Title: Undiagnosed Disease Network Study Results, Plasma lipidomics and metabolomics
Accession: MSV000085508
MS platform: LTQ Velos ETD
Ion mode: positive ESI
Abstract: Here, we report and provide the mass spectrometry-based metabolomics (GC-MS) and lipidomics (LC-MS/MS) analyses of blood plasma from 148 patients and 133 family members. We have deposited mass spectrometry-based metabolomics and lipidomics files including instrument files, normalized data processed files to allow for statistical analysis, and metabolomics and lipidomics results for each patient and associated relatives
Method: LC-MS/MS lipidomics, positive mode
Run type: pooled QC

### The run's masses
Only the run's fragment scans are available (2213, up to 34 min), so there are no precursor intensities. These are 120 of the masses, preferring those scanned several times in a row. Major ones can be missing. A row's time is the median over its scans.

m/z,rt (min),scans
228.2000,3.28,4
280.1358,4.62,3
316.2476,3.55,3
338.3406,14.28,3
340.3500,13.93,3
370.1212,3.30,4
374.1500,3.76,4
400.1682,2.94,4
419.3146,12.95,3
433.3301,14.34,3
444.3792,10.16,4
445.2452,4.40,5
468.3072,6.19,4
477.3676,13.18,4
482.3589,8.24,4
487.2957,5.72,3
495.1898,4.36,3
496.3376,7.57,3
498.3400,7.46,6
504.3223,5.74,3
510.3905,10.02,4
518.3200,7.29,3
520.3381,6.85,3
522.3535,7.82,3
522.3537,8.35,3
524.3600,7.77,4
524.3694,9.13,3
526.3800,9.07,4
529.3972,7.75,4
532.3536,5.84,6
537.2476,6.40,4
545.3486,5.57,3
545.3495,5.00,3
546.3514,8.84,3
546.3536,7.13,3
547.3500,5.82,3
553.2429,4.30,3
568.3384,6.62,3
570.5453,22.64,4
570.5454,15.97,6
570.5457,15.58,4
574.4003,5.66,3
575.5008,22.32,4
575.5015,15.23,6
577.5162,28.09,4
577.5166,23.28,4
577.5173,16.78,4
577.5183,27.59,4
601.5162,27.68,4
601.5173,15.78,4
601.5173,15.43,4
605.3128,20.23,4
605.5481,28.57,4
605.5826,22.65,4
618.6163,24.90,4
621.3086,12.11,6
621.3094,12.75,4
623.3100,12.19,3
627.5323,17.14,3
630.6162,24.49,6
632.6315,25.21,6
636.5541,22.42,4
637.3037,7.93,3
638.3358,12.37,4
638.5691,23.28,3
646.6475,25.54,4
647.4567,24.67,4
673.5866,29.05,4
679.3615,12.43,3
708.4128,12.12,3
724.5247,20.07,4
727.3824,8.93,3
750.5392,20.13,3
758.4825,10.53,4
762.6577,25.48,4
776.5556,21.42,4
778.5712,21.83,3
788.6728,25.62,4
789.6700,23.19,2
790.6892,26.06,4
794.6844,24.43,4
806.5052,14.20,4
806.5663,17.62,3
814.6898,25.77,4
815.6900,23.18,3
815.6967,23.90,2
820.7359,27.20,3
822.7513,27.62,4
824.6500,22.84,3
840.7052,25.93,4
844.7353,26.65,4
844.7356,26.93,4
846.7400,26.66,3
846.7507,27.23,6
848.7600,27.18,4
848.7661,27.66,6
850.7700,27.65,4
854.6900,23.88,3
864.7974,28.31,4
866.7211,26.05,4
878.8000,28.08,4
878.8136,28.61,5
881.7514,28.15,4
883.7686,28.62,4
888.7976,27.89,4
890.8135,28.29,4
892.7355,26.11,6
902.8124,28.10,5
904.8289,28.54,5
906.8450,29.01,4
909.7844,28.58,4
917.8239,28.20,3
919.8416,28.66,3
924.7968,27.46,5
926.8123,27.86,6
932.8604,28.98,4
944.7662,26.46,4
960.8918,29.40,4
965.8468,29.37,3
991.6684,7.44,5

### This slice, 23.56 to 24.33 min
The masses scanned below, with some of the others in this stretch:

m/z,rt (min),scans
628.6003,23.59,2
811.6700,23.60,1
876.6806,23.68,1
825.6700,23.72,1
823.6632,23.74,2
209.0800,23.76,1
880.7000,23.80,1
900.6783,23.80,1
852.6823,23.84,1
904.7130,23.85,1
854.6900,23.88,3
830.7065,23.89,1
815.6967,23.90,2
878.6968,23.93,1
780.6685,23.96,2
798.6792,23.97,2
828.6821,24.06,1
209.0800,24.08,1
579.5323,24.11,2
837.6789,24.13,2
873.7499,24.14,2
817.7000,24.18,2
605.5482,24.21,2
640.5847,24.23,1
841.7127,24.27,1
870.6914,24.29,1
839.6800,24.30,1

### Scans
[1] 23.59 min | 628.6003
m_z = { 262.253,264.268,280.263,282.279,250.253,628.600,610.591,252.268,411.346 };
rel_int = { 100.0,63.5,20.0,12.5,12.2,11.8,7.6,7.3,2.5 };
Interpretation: The ion is C42H78NO2+. Confidence 0.99. Class: Sphingolipids.
Peak assignments:
- 250.253 C17H32N+
- 252.268 C17H34N+
- 262.253 C18H32N+
- 264.268 C18H34N+
- 280.263 C18H34NO+
- 282.279 C18H36NO+
- 610.591 C42H76NO+ (H2O lost)
- 628.600 C42H78NO2+ precursor

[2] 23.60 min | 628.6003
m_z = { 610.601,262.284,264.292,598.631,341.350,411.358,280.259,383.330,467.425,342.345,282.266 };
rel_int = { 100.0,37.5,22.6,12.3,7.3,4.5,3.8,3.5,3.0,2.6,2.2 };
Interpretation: The ion is C42H78NO2+. This scan alone may not settle the call. Some main peaks are unassigned, so the spectrum may be mixed.

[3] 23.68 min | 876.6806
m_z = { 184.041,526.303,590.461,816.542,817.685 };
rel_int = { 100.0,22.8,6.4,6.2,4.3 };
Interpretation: Tentative composition C52H95NO7P+. This scan alone may not settle the call. Some main peaks are unassigned, so the spectrum may be mixed.

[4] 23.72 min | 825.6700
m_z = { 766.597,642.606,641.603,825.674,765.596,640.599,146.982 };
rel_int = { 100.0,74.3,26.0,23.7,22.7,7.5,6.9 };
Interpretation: Probably SM 41:1;O2, C46H93N2O6P, as [M+Na]+. The selected precursor is its M+2 isotope peak. Confidence 0.76.

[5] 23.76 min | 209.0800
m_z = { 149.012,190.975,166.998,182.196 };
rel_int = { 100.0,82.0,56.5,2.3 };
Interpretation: The ion is C11H13O4+. This scan alone may not settle the call. Some main peaks are unassigned, so the spectrum may be mixed.

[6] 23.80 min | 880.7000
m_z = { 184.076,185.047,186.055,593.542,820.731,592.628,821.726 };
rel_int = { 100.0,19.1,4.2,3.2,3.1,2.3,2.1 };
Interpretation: A weak lead: PC O-44:5, C52H96NO7P, [M+H]+. The selected precursor is its M+2 isotope peak. Confidence 0.53.

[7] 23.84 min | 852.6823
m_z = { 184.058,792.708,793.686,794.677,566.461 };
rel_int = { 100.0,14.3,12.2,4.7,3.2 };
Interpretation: Tentative composition C50H95NO7P+. This scan alone may not settle the call.

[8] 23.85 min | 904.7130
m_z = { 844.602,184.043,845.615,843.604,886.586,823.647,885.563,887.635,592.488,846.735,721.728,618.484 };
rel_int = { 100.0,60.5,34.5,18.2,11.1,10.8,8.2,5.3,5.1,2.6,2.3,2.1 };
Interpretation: Tentative composition C54H99NO7P+. This scan alone may not settle the call. Some main peaks are unassigned, so the spectrum may be mixed.

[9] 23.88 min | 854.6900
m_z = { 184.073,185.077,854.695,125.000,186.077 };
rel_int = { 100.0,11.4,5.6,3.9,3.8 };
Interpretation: Probably PC O-42:4, C50H94NO7P, as [M+H]+. The selected precursor is its M+2 isotope peak. Confidence 0.72.

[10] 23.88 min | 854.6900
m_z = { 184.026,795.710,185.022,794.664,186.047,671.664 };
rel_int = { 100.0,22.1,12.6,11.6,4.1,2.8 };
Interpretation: Tentative composition C50H95NO7P+. The selected precursor is its M+2 isotope peak.

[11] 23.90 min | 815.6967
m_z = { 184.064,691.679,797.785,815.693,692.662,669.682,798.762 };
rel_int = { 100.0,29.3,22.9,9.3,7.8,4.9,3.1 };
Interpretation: The ion is C47H96N2O6P+. Confidence 0.95.

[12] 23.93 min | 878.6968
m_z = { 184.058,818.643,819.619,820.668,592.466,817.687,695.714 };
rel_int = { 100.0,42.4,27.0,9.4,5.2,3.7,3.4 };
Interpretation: Tentative composition C52H97NO7P+. This scan alone may not settle the call.

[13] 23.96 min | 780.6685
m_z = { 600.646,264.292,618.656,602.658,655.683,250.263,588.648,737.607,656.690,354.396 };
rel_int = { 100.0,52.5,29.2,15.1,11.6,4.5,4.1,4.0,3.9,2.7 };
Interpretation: The ion is C47H90NO7+. This scan alone may not settle the call.

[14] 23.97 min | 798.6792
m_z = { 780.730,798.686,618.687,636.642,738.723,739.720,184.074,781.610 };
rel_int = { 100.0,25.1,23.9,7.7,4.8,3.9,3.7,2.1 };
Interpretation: The ion is C47H92NO8+. This scan alone may not settle the call.

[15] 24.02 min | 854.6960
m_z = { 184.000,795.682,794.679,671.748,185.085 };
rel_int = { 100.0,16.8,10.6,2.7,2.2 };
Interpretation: Probably PC O-42:3, C50H96NO7P, as [M+H]+. This scan alone may not settle the call. Confidence 0.75.
Peak assignments:
- 184.000 C3H7NO6P+
- 794.679 C48H93NO5P+ (C2H4O2 lost)

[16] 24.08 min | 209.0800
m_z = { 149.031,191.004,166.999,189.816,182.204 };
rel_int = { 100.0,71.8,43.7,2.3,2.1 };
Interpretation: Tentative composition C11H13O4+. This scan alone may not settle the call. Some main peaks are unassigned, so the spectrum may be mixed.

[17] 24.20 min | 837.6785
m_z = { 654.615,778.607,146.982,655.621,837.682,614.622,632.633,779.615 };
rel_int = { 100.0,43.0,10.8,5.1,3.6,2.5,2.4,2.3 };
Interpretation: The ion is C47H95N2NaO6P+. Confidence 0.98. Class: Sphingolipids.
Peak assignments:
- 146.982 C2H5NaO4P+
- 778.607 C44H86NNaO6P+ (C3H9N lost)
- 837.682 C47H95N2NaO6P+ precursor

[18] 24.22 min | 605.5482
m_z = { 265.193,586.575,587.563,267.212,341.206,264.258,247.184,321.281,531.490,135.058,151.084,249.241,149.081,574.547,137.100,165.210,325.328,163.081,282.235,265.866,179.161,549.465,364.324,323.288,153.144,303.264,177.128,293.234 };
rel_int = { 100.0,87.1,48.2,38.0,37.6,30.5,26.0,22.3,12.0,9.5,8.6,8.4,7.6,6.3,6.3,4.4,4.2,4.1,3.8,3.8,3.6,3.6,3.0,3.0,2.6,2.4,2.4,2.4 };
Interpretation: The ion is C39H73O4+. This scan alone may not settle the call.

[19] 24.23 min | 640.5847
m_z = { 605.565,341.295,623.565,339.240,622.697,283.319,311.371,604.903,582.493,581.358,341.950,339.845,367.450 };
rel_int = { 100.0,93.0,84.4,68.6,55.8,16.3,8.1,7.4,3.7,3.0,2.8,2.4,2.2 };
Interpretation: Tentative composition C39H78NO5+. This scan alone may not settle the call.

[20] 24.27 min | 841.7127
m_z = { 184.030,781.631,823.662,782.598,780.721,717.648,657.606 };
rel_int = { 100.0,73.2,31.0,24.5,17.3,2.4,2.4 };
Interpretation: Tentative composition C49H98N2O6P+. This scan alone may not settle the call.

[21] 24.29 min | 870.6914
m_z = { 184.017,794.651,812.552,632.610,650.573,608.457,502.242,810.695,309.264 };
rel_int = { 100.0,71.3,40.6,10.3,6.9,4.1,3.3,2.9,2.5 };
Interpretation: Tentative composition C50H97NO8P+. This scan alone may not settle the call.

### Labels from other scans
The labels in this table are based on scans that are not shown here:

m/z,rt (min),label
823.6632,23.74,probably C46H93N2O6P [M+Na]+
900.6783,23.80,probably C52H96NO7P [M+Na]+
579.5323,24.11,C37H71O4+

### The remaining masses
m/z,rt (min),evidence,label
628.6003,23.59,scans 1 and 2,C42H78NO2+
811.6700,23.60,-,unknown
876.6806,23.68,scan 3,tentatively C52H95NO7P+ (the spectrum may be mixed)
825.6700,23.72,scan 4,perhaps an isotope peak of C46H93N2NaO6P+
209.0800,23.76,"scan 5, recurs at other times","probably C11H13O4+ (the spectrum may be mixed) (perhaps background, or a peak's tail)"
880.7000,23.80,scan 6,perhaps an isotope peak of C52H97NO7P+
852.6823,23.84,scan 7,tentatively C50H95NO7P+
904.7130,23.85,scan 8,tentatively C54H99NO7P+ (the spectrum may be mixed)
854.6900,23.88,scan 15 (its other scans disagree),"likely PC O-42:3, C50H96NO7P [M+H]+"
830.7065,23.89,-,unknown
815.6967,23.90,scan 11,C47H96N2O6P+
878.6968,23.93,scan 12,tentatively C52H97NO7P+
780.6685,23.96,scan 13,probably C47H90NO7+
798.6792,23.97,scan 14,probably C47H92NO8+
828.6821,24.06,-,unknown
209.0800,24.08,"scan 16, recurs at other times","tentatively C11H13O4+ (the spectrum may be mixed) (perhaps background, or a peak's tail)"
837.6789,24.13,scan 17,C47H95N2NaO6P+
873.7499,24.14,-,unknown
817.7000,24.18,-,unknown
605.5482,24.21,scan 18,probably C39H73O4+
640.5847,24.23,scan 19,tentatively C39H78NO5+
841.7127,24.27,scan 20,tentatively C49H98N2O6P+
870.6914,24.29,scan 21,tentatively C50H97NO8P+
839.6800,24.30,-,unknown